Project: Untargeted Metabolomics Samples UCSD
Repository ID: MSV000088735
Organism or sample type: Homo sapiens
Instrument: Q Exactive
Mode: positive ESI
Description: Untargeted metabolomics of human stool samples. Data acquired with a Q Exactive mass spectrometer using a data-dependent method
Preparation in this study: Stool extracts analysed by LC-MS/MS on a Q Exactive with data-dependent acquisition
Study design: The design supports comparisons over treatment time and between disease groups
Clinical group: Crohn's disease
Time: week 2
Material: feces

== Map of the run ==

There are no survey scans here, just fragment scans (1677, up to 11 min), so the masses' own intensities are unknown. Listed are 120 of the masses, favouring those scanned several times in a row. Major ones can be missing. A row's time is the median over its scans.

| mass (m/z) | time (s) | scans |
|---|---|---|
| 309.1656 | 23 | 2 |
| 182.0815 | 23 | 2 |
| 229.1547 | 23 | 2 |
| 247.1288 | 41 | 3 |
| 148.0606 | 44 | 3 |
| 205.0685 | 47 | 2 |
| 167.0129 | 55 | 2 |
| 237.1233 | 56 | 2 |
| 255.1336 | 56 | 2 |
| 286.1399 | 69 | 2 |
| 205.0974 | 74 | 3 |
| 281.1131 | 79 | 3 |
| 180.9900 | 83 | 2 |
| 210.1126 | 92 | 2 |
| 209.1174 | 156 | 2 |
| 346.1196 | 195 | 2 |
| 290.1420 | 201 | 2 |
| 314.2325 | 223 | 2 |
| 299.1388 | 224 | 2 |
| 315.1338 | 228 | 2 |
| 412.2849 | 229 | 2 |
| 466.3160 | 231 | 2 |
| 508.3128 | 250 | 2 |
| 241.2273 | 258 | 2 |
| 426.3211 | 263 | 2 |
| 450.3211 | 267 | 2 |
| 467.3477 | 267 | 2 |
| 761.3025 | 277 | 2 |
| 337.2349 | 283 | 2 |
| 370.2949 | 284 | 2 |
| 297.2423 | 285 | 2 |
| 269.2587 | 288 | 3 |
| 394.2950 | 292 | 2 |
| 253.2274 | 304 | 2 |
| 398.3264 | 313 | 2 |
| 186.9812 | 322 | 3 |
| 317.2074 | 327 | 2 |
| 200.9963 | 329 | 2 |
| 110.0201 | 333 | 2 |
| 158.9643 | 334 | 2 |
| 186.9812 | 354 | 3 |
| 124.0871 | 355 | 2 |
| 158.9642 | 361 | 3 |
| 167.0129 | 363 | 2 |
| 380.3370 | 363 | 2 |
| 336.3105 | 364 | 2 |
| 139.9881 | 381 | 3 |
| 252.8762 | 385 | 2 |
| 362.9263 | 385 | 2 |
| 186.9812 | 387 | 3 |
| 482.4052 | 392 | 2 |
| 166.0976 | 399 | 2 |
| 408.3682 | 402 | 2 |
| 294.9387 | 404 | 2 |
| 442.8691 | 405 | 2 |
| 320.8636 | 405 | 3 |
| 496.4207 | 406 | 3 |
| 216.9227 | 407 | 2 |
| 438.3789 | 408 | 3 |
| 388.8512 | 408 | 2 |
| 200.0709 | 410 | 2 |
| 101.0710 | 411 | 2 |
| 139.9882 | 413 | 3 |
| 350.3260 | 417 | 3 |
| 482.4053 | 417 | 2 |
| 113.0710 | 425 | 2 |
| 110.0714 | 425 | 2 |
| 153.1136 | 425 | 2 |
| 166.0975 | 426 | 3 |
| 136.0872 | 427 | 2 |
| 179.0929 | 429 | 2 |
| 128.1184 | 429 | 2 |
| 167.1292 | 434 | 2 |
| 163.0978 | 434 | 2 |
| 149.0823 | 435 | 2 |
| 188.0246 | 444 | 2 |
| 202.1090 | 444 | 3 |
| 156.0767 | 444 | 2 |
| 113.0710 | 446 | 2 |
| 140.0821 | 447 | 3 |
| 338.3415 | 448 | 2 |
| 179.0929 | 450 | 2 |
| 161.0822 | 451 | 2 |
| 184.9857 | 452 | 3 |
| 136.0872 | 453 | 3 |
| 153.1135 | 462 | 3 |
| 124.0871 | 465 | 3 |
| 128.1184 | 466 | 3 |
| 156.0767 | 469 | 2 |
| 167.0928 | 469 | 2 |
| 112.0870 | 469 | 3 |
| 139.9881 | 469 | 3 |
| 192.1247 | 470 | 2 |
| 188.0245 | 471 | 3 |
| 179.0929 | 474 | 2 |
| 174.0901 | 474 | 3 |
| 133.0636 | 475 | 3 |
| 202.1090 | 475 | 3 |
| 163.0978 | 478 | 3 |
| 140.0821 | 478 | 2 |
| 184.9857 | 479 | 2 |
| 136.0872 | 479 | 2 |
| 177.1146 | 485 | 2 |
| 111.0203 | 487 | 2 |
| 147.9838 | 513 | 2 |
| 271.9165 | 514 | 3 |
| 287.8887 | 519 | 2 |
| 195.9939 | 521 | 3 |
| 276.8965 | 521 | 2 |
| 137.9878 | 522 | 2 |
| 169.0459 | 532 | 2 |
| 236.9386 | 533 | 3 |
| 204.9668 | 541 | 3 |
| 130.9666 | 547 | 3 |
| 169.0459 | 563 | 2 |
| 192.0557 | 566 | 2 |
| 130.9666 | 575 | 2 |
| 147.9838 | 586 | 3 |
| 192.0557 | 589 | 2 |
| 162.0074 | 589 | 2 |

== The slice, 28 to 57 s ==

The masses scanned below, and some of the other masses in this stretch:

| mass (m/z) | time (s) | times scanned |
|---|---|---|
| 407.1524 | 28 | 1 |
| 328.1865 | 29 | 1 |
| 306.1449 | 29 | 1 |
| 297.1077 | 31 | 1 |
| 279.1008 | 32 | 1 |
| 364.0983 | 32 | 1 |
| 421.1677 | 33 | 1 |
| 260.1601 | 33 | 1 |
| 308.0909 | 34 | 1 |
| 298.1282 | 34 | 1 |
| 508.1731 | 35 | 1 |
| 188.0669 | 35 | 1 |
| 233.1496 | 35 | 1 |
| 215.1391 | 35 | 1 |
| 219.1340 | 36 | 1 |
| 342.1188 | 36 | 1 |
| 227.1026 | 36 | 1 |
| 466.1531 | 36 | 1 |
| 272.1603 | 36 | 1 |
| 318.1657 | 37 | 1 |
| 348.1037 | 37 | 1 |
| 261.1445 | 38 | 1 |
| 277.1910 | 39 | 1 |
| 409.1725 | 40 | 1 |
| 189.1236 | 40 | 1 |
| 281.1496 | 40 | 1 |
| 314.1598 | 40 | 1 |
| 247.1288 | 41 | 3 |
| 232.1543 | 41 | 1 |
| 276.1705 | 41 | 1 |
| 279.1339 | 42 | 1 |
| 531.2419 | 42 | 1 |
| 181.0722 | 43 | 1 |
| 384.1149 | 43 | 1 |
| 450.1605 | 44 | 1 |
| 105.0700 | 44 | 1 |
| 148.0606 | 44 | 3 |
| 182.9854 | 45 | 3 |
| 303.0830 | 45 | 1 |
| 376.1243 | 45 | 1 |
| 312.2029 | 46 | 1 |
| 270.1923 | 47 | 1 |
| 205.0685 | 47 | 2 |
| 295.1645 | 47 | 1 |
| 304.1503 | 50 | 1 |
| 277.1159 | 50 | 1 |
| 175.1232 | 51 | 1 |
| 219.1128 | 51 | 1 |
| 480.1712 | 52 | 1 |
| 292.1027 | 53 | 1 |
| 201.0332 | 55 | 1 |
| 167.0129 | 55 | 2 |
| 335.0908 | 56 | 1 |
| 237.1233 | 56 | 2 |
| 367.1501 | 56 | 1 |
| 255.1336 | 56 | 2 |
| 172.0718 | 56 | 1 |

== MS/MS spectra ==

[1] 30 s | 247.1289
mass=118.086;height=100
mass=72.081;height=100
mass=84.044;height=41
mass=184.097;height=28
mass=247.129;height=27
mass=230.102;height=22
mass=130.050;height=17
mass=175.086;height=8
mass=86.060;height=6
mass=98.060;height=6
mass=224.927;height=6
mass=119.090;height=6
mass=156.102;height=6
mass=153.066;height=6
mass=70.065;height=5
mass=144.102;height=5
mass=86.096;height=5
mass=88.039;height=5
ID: [M+H]+ of C10H18N2O5; best candidate, uncertain: gamma-glutamylvaline, CC(C)C(NC(=O)CCC(N)C(=O)O)C(=O)O. Estimated probability 0.68. Likely class: Carboxylic acids and derivatives.
Assigned peaks: 70.065: C4H8N+ (C6H11NO5 lost); 72.081: C4H10N+ (C6H9NO5 lost); 84.044: C4H6NO+ (C6H13NO4 lost); 86.060: C4H8NO+ (C6H11NO4 lost); 86.096: C5H12N+ (C5H7NO5 lost); 88.039: C3H6NO2+ (C7H13NO3 lost); 98.060: C5H8NO+ (C5H11NO4 lost); 118.086: C5H12NO2+ (C5H7NO3 lost); 130.050: C5H8NO3+ (C5H11NO2 lost); 144.102: C7H14NO2+ (C3H5NO3 lost); 153.066: C7H9N2O2+; 156.102: C8H14NO2+ (C2H5NO3 lost); 175.086: C10H11N2O+; 184.097: C9H14NO3+ (CH5NO2 lost); 230.102: C10H16NO5+ (NH3 lost); 247.129: C10H19N2O5+ (precursor)
Possible structures for C10H18N2O5 [M+H]+ (probability): gamma-glutamylvaline, CC(C)C(NC(=O)CCC(N)C(=O)O)C(=O)O, p=68%; 2-amino-5-[[(1S)-1-carboxybutyl]amino]-5-oxopentanoic acid, CCCC(NC(=O)CCC(N)C(=O)O)C(=O)O, p=4%; something else, p=28%

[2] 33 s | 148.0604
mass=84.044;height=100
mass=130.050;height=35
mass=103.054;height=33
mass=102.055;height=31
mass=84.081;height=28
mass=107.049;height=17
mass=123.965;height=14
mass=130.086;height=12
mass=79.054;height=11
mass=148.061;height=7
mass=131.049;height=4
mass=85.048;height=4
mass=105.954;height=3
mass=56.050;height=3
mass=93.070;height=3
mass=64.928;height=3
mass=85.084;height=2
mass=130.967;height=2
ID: Best structure, with high confidence: glutamic acid, NC(CCC(=O)O)C(=O)O (C5H9NO4, [M+H]+). Estimated probability 0.94. Likely class: Carboxylic acids and derivatives.
Assigned peaks: 84.044: C4H6NO+ (CH2O2 + H2O lost); 102.055: C4H8NO2+ (CH2O2 lost); 130.050: C5H8NO3+ (H2O lost); 148.061: C5H10NO4+ (precursor)
Possible structures for C5H9NO4 [M+H]+ (probability): glutamic acid, NC(CCC(=O)O)C(=O)O, p=94%; something else, p=6%

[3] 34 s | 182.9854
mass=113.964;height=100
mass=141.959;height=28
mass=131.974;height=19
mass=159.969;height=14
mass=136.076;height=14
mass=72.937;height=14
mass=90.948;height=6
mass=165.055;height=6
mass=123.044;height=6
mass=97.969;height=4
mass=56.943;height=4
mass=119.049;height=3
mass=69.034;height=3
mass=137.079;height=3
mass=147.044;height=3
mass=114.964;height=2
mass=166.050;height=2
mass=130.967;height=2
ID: Likely inorganic or metal-containing ion. Estimated probability 0.80.

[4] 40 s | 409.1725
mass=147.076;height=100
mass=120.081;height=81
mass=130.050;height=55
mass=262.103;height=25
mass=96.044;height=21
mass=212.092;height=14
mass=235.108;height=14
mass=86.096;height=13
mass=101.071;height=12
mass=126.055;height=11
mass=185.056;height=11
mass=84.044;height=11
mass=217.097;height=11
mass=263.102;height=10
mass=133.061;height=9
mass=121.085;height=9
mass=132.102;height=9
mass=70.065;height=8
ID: [M+H]+ of C18H24N4O7; probably Phe-Asp-Gln, NC(=O)CCC(NC(=O)C(CC(=O)O)NC(=O)C(N)Cc1ccccc1)C(=O)O or a near isomer. Estimated probability 0.72.
Assigned peaks: 70.065: C4H8N+; 84.044: C4H6NO+; 86.096: C5H12N+; 96.044: C5H6NO+; 101.071: C4H9N2O+; 120.081: C8H10N+; 126.055: C6H8NO2+; 130.050: C5H8NO3+; 132.102: C6H14NO2+; 133.061: C4H9N2O3+; 147.076: C5H11N2O3+; 185.056: C7H9N2O4+; 212.092: C10H14NO4+ (C8H11N3O3 lost); 217.097: C12H13N2O2+ (C6H12N2O5 lost); 235.108: C12H15N2O3+ (C6H10N2O4 lost); 262.103: C9H16N3O6+ (C9H9NO lost); 263.102: C13H15N2O4+ (C5H10N2O3 lost)

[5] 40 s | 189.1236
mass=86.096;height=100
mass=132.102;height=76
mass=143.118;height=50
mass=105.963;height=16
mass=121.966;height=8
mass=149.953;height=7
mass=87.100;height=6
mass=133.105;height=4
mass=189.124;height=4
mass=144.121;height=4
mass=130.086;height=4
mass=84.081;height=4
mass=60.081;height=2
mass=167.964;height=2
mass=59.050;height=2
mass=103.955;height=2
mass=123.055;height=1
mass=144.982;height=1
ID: Likely formula C8H16N2O3 ([M+H]+, ion C8H17N2O3+). Estimated probability 0.95.
Assigned peaks: 86.096: C5H12N+ (C3H5NO3 lost); 132.102: C6H14NO2+ (C2H3NO lost); 143.118: C7H15N2O+ (CH2O2 lost); 189.124: C8H17N2O3+ (precursor)
Possible structures for C8H16N2O3 [M+H]+ (probability): Gly-Ile, CCC(C)C(NC(=O)CN)C(=O)O, p=15%; Gly-Leu, CC(C)CC(NC(=O)CN)C(=O)O, p=12%; something else, p=73%

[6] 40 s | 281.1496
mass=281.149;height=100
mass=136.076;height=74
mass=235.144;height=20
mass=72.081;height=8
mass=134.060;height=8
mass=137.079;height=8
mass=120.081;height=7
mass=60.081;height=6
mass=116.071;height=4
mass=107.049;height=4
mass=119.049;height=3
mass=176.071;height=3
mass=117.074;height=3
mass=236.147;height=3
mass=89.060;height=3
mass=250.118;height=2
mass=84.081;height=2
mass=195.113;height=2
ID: Composition C14H21N2O4+; not identified further. Estimated probability 1.00.
Assigned peaks: 60.081: C3H10N+; 72.081: C4H10N+; 107.049: C7H7O+ (C7H14N2O3 lost); 116.071: C5H10NO2+ (C9H11NO2 lost); 119.049: C8H7O+ (C6H14N2O3 lost); 120.081: C8H10N+ (C6H11NO4 lost); 134.060: C8H8NO+ (C6H13NO3 lost); 136.076: C8H10NO+ (C6H11NO3 lost); 176.071: C10H10NO2+ (C4H11NO2 lost); 235.144: C13H19N2O2+ (CH2O2 lost); 281.149: C14H21N2O4+ (precursor)

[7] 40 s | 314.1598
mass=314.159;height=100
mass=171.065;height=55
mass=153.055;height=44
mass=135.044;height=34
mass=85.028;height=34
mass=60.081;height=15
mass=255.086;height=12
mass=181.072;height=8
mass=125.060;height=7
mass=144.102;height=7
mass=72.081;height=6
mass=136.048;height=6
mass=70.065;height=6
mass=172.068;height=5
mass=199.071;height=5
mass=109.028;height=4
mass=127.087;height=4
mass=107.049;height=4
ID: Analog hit: Suberoyl-L-carnitine | C[N+](C)(C)C(CCC(=O)[O-])OC(=O)CCCCCCC(=O)O | [M+H]+ | delta -4.0313 | -H4. (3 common, 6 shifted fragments) So [M+H]+ of C15H23NO6. Treat the relationship as a lead only.
Assigned peaks: 60.081: C3H10N+; 85.028: C4H5O2+; 107.049: C7H7O+; 135.044: C8H7O2+ (C7H17NO4 lost); 144.102: C7H14NO2+ (C8H10O4 lost); 153.055: C8H9O3+ (C7H15NO3 lost); 171.065: C8H11O4+ (C7H13NO2 lost); 255.086: C12H15O6+ (C3H9N lost); 314.159: C15H24NO6+ (precursor)

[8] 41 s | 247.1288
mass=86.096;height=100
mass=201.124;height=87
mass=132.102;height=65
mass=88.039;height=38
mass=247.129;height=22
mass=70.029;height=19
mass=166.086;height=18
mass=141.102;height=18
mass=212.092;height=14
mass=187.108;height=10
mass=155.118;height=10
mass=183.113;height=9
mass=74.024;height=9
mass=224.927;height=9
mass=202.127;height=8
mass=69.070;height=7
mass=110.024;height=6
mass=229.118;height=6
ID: Likely formula C10H18N2O5 ([M+H]+, ion C10H19N2O5+). Estimated probability 0.95.
Assigned peaks: 69.070: C5H9+ (C5H10N2O5 lost); 70.029: C3H4NO+ (C7H15NO4 lost); 74.024: C2H4NO2+ (C8H15NO3 lost); 86.096: C5H12N+ (C5H7NO5 lost); 88.039: C3H6NO2+ (C7H13NO3 lost); 110.024: C5H4NO2+; 132.102: C6H14NO2+ (C4H5NO3 lost); 141.102: C7H13N2O+ (C3H6O4 lost); 155.118: C8H15N2O+ (C2H4O4 lost); 166.086: C9H12NO2+; 183.113: C9H15N2O2+ (CH2O2 + H2O lost); 187.108: C8H15N2O3+ (C2H4O2 lost); 201.124: C9H17N2O3+ (CH2O2 lost); 212.092: C10H14NO4+ (H2O + NH3 lost); 229.118: C10H17N2O4+ (H2O lost); 247.129: C10H19N2O5+ (precursor)
Possible structures for C10H18N2O5 [M+H]+ (probability): beta-Aspartylleucine, CC(C)CC(NC(=O)CC(N)C(=O)O)C(=O)O, p=43%; Asp-Ile, CCC(C)C(NC(=O)C(N)CC(=O)O)C(=O)O, p=3%; something else, p=54%

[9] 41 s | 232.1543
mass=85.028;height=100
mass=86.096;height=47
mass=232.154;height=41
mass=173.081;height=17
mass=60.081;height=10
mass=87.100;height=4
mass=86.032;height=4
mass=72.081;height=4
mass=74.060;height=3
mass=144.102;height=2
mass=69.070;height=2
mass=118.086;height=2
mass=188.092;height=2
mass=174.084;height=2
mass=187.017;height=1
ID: CAR 4:0, C11H21NO4, [M+H]+; acylcarnitine by its class-specific fragments. The spectrum gives chain length, not branching or attachment site.
Assigned peaks: 60.081: C3H10N+ (C8H12O4 lost); 85.028: C4H5O2+ (C7H17NO2 lost); 86.096: C5H12N+ (C6H10O4 lost); 173.081: C8H13O4+ (C3H9N lost); 232.154: C11H22NO4+ (precursor)

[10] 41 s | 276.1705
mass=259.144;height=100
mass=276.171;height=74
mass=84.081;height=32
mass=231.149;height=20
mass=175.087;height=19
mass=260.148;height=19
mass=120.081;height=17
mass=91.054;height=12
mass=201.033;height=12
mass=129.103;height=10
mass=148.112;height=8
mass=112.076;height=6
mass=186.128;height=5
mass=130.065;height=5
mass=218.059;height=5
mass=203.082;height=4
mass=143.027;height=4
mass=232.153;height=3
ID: Composition C15H22N3O2+; not identified further. Estimated probability 1.00. Likely class: Carboxylic acids and derivatives.
Assigned peaks: 84.081: C5H10N+ (C10H12N2O2 lost); 91.054: C7H7+ (C8H15N3O2 lost); 112.076: C6H10NO+ (C9H12N2O lost); 120.081: C8H10N+ (C7H12N2O2 lost); 129.103: C6H13N2O+ (C9H9NO lost); 130.065: C9H8N+ (C6H14N2O2 lost); 148.112: C10H14N+ (C5H8N2O2 lost); 175.087: C10H11N2O+ (C5H11NO lost); 186.128: C13H16N+ (C2H6N2O2 lost); 203.082: C11H11N2O2+ (C4H11N lost); 231.149: C14H19N2O+ (CH3NO lost); 259.144: C15H19N2O2+ (NH3 lost); 276.171: C15H22N3O2+ (precursor)
Possible structures for C15H21N3O2 [M+H]+ (probability): 3-(4-aminobutyl)-6-benzylpiperazine-2,5-dione, NCCCCC1NC(=O)C(Cc2ccccc2)NC1=O, p=41%; something else, p=59%

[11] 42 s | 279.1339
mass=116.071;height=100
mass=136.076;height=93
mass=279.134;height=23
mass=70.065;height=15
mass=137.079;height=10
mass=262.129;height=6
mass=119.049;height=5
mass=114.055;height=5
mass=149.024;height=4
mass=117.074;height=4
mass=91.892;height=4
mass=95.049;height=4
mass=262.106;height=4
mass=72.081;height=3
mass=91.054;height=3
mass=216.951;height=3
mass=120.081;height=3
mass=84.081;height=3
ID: [M+H]+ of tyrosyl-proline (C14H18N2O4); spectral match. NC(Cc1ccc(O)cc1)C(=O)N1CCCC1C(=O)O.
Assigned peaks: 70.065: C4H8N+ pyrrolinium (proline/pyrrolidine immonium); 72.081: C4H10N+; 84.081: C5H10N+ (C9H9NO4 lost); 91.054: C7H7+ benzyl/tropylium; 114.055: C5H8NO2+ (C9H11NO2 lost); 116.071: C5H10NO2+ (C9H9NO2 lost); 119.049: C8H7O+ (C6H12N2O3 lost); 120.081: C8H10N+ phenylalanine immonium; 136.076: C8H10NO+ tyrosine immonium; 149.024: C8H5O3+ (C6H14N2O lost); 279.134: C14H19N2O4+ (precursor)

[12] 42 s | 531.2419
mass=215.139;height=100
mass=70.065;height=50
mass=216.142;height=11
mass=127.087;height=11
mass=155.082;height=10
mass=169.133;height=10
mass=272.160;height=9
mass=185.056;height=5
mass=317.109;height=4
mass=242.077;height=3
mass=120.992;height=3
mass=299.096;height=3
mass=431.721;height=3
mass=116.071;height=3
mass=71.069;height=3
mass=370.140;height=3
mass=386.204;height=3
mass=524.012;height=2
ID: Likely formula C21H34N6O10 ([M+H]+, ion C21H35N6O10+). Estimated probability 0.89.
Assigned peaks: 70.065: C4H8N+; 127.087: C6H11N2O+; 155.082: C7H11N2O2+; 169.133: C9H17N2O+; 185.056: C7H9N2O4+; 215.139: C10H19N2O3+; 272.160: C12H22N3O4+; 317.109: C11H17N4O7+
Possible structures for C21H34N6O10 [M+H]+ (probability): CC(C)C(NC(=O)C1CCCN1C(=O)CNC(=O)CNC(=O)C(CC(=O)O)NC(=O)C(N)CO)C(=O)O (in silico), p=13%; something else, p=87%

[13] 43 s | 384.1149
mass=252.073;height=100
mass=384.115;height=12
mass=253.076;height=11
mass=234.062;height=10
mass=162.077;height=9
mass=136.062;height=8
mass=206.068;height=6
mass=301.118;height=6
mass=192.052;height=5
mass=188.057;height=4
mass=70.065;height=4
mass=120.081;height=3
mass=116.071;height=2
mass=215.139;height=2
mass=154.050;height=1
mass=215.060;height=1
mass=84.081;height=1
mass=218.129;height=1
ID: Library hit: S-N6-succinyladenosine; C14H17N5O8; [M+H]+; O=C(O)CC(Nc1ncnc2c1ncn2C1OC(CO)C(O)C1O)C(=O)O.
Assigned peaks: 136.062: C5H6N5+ protonated adenine; 162.077: C7H8N5+; 188.057: C8H6N5O+ (C6H12O7 lost); 192.052: C7H6N5O2+ (C7H12O6 lost); 206.068: C8H8N5O2+ (C6H10O6 lost); 252.073: C9H10N5O4+ (C5H8O4 lost); 384.115: C14H18N5O8+ (precursor)

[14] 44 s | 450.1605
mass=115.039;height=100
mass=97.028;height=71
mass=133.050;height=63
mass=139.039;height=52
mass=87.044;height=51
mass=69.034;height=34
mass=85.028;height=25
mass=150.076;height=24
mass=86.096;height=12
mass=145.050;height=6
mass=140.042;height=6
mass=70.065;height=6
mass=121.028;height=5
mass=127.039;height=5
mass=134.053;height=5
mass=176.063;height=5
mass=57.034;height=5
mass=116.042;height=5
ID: Composition C18H28NO12+; not identified further. Estimated probability 1.00.
Assigned peaks: 57.034: C3H5O+; 69.034: C4H5O+; 85.028: C4H5O2+; 87.044: C4H7O2+; 97.028: C5H5O2+; 115.039: C5H7O3+; 121.028: C7H5O2+; 127.039: C6H7O3+; 133.050: C5H9O4+; 139.039: C7H7O3+; 145.050: C6H9O4+; 150.076: C5H12NO4+

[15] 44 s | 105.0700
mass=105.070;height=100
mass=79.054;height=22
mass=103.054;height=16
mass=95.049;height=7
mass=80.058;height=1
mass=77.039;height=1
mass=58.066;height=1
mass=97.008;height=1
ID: Composition C8H9+; not identified further.

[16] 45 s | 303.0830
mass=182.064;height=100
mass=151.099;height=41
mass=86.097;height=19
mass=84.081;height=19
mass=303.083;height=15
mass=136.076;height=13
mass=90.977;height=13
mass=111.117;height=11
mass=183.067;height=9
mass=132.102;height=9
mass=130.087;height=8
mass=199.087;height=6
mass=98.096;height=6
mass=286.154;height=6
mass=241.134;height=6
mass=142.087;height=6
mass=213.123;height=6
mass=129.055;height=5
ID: Fragments with one fitting formula: 142.087 C7H12NO2+, 130.087 C6H12NO2+, 129.055 C6H9O3+, 98.096 C6H12N+, 86.097 C5H12N+, 84.081 C5H10N+. Possible markers: 86.097 (leucine or isoleucine immonium), 84.081 (lysine or pipecolate immonium). Formula candidates: C12H19N2O3S2+ 0.43. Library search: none.

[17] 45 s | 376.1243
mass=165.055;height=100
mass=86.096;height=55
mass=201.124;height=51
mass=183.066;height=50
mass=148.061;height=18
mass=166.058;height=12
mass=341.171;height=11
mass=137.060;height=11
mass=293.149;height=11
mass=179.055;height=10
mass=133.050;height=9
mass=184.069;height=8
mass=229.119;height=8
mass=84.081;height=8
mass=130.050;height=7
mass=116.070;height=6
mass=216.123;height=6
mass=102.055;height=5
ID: Composition C15H22NO10+; not identified further. Estimated probability 1.00.
Assigned peaks: 133.050: C5H9O4+; 137.060: C8H9O2+; 165.055: C9H9O3+; 179.055: C6H11O6+ (C9H11NO4 lost); 183.066: C9H11O4+ (C6H11NO6 lost); 216.123: C10H18NO4+ (C5H4O6 lost)

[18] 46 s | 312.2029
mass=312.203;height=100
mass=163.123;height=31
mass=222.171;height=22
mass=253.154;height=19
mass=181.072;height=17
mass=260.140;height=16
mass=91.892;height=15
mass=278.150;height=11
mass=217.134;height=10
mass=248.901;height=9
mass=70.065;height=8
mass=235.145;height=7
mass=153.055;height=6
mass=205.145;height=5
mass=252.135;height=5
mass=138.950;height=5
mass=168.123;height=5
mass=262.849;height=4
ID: Formula candidates: C14H26N5O3+ 0.86. Top candidate: [M+H]+ of C14H25N5O3. If C14H26N5O3+: fragment formulas: 253.154 C13H21N2O3+, 252.135 C12H18N3O3+, 235.145 C13H19N2O2+, 222.171 C11H20N5+, 217.134 C13H17N2O+, 205.145 C11H17N4+, 181.072 C7H9N4O2+, 163.123 C10H15N2+, 153.055 C8H9O3+, 70.065 C4H8N+. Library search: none.

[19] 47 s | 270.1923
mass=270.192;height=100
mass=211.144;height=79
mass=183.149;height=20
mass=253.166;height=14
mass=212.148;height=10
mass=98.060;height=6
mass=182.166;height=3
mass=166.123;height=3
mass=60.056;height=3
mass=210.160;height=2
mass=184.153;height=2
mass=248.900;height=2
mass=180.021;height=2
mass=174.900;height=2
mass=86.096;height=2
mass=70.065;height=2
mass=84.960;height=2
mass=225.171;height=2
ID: Tentatively cyclo(L-Leu-Arg), CC(C)CC1NC(=O)C(CCCNC(=N)N)NC1=O or a related isomer (C12H23N5O2, [M+H]+). Estimated probability 0.51.
Assigned peaks: 98.060: C5H8NO+ (C7H16N4O lost); 182.166: C10H20N3+ (C2H4N2O2 lost); 183.149: C10H19N2O+ (C2H5N3O lost); 211.144: C11H19N2O2+ (CH5N3 lost); 253.166: C12H21N4O2+ (NH3 lost); 270.192: C12H24N5O2+ (precursor)
Possible structures for C12H23N5O2 [M+H]+ (probability): cyclo(L-Leu-Arg), CC(C)CC1NC(=O)C(CCCNC(=N)N)NC1=O, p=36%; CCC(C)C1NC(=O)C(CCCNC(=N)N)NC1=O (in silico), p=8%; something else, p=56%

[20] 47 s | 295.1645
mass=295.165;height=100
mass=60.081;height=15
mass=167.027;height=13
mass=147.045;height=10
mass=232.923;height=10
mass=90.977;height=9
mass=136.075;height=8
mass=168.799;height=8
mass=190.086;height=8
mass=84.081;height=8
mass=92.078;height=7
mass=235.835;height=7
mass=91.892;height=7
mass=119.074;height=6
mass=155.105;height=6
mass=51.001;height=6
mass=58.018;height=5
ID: Tentative composition C15H23N2O4+. A better scan would help confirm this.

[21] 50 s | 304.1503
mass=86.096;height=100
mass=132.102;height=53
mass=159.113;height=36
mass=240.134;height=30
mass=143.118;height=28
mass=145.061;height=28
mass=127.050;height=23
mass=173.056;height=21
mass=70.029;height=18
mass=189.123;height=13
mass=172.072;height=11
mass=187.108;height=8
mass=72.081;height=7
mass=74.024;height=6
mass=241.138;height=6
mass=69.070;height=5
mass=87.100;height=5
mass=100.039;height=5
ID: Likely formula C12H21N3O6 ([M+H]+, ion C12H22N3O6+). Estimated probability 0.98.
Assigned peaks: 69.070: C5H9+; 70.029: C3H4NO+; 72.081: C4H10N+; 74.024: C2H4NO2+; 86.096: C5H12N+; 100.039: C4H6NO2+; 127.050: C5H7N2O2+ (C7H15NO4 lost); 132.102: C6H14NO2+ (C6H8N2O4 lost); 143.118: C7H15N2O+ (C5H7NO5 lost); 145.061: C5H9N2O3+ (C7H13NO3 lost); 159.113: C7H15N2O2+ (C5H7NO4 lost); 172.072: C6H10N3O3+ (C6H12O3 lost); 173.056: C6H9N2O4+ (C6H13NO2 lost); 187.108: C8H15N2O3+ (C4H7NO3 lost); 189.123: C8H17N2O3+ (C4H5NO3 lost); 240.134: C11H18N3O3+ (CH2O2 + H2O lost)
Possible structures for C12H21N3O6 [M+H]+ (probability): Asp-Gly-Ile, CCC(C)C(NC(=O)CNC(=O)C(N)CC(=O)O)C(=O)O, p=12%; Asp-Gly-Leu, CC(C)CC(NC(=O)CNC(=O)C(N)CC(=O)O)C(=O)O, p=5%; Gly-Asp-Ile, CCC(C)C(NC(=O)C(CC(=O)O)NC(=O)CN)C(=O)O, p=3%; something else, p=80%

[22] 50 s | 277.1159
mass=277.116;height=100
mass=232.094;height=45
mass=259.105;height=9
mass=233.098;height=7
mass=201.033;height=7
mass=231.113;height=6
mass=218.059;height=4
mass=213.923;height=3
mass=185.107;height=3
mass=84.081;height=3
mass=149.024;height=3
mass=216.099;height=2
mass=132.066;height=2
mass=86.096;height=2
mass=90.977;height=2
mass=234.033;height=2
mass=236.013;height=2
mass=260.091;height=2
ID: Tentative composition C12H18N2NaO4+. Estimated probability 0.60.
Assigned peaks: 84.081: C5H10N+ (C7H8NNaO4 lost); 86.096: C5H12N+ (C7H6NNaO4 lost); 132.066: C5H10NO3+ (C7H8NNaO lost); 149.024: C8H5O3+; 185.107: C12H13N2+; 216.099: C11H15NNaO2+ (CH3NO2 lost); 232.094: C11H15NNaO3+ (CH3NO lost); 259.105: C12H16N2NaO3+ (H2O lost); 277.116: C12H18N2NaO4+ (precursor)
Possible structures for C12H18N2O4 [M+Na]+ (probability): Furosine, NC(CCCCNCC(=O)c1ccco1)C(=O)O, p=15%; pyrraline, NC(CCCCn1c(C=O)ccc1CO)C(=O)O, p=14%; Pyridosine, Cc1cc(=O)c(O)cn1CCCCC(N)C(=O)O, p=11%; something else, p=60%

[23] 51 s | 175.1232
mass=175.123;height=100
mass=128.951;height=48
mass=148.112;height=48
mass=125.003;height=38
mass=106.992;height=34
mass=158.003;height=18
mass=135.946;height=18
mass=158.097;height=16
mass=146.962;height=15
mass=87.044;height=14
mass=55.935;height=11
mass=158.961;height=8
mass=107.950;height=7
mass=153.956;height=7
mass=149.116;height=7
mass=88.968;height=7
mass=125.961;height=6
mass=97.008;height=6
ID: Composition C11H15N2+; not identified further. May be an in-source fragment. Much of the strong signal is not assigned to this ion.

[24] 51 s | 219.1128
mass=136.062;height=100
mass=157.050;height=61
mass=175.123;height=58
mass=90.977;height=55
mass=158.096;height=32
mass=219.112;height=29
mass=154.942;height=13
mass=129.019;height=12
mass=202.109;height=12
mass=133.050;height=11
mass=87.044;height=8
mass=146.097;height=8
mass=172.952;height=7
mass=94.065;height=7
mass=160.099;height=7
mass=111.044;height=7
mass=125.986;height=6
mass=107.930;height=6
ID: Tentative composition C12H15N2O2+.

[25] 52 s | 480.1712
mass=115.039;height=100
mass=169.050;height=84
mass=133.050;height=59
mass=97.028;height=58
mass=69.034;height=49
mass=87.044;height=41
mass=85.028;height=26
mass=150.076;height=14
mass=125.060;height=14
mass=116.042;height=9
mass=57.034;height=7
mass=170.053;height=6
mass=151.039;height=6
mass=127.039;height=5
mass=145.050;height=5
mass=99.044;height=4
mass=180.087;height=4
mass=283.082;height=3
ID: Likely formula C19H26O13 ([M+NH4]+, ion C19H30NO13+). Estimated probability 0.94.
Assigned peaks: 57.034: C3H5O+; 69.034: C4H5O+; 85.028: C4H5O2+; 87.044: C4H7O2+; 97.028: C5H5O2+; 99.044: C5H7O2+; 115.039: C5H7O3+; 125.060: C7H9O2+; 127.039: C6H7O3+; 133.050: C5H9O4+; 145.050: C6H9O4+; 150.076: C5H12NO4+; 151.039: C8H7O3+; 169.050: C8H9O4+; 180.087: C6H14NO5+

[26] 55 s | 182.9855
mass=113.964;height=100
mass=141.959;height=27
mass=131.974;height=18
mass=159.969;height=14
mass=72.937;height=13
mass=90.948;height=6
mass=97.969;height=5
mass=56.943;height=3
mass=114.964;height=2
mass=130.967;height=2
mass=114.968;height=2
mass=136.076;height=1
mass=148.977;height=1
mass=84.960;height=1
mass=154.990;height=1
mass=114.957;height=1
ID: Likely inorganic or metal-containing ion. Estimated probability 0.80.

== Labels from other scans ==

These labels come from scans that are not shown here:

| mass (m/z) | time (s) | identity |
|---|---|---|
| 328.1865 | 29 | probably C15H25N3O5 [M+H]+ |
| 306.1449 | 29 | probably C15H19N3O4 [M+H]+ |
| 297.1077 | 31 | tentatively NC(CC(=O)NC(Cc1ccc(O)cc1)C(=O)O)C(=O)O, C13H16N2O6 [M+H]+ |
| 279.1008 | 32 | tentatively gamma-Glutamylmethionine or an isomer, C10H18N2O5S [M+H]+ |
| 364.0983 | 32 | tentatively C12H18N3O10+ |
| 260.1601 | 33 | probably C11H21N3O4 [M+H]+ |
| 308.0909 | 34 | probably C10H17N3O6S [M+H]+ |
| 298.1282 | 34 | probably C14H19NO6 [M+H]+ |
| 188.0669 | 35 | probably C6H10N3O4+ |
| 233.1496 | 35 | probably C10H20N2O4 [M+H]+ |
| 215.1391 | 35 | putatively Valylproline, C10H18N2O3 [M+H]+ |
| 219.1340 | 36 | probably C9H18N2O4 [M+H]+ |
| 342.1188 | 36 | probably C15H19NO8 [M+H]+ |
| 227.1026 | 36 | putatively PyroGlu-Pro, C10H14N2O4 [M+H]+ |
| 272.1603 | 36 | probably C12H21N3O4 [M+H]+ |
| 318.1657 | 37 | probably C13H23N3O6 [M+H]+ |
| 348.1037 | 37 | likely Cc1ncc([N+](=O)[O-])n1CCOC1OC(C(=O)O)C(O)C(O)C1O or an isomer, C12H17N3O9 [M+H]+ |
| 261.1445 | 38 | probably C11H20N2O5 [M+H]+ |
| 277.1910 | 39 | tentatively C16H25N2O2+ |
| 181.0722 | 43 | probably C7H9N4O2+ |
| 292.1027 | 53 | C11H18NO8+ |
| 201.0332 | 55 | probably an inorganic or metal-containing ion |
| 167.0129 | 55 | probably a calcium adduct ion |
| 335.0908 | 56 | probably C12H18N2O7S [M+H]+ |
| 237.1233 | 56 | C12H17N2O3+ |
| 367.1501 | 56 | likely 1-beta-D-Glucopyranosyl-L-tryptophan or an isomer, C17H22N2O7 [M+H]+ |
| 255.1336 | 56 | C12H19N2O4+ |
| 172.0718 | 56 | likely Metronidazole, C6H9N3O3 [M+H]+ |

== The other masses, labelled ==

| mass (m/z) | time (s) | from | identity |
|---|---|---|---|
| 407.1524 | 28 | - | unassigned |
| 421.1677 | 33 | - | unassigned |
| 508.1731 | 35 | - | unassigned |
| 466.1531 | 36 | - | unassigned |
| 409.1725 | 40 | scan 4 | likely Phe-Asp-Gln or an isomer, C18H24N4O7 [M+H]+ |
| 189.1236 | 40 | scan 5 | probably C8H16N2O3 [M+H]+ |
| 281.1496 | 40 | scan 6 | C14H21N2O4+ |
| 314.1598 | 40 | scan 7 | probably C15H23NO6 [M+H]+ |
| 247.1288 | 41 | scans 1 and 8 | tentatively gamma-glutamylvaline, C10H18N2O5 [M+H]+ |
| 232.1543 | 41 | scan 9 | CAR 4:0, C11H21NO4 [M+H]+ |
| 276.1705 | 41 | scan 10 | C15H22N3O2+ |
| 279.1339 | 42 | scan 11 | putatively tyrosyl-proline, C14H18N2O4 [M+H]+ |
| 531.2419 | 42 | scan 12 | probably C21H34N6O10 [M+H]+ |
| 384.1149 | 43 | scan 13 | putatively S-N6-succinyladenosine, C14H17N5O8 [M+H]+ |
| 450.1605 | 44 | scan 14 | C18H28NO12+ |
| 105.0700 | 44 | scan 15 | probably C8H9+ |
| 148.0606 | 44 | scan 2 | glutamic acid, C5H9NO4 [M+H]+ |
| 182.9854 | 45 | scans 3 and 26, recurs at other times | probably an inorganic or metal-containing ion (perhaps background, or a peak's tail) |
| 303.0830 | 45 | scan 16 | unassigned |
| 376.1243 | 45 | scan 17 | C15H22NO10+ |
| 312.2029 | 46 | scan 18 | unassigned |
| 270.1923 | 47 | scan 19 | tentatively cyclo(L-Leu-Arg) or an isomer, C12H23N5O2 [M+H]+ |
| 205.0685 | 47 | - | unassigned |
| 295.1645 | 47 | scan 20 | tentatively C15H23N2O4+ |
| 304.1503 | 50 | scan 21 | probably C12H21N3O6 [M+H]+ |
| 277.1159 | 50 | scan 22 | tentatively C12H18N2NaO4+ |
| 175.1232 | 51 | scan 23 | probably C11H15N2+ (the spectrum may be mixed) |
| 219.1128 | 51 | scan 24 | tentatively C12H15N2O2+ |
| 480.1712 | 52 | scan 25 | probably C19H26O13 [M+NH4]+ |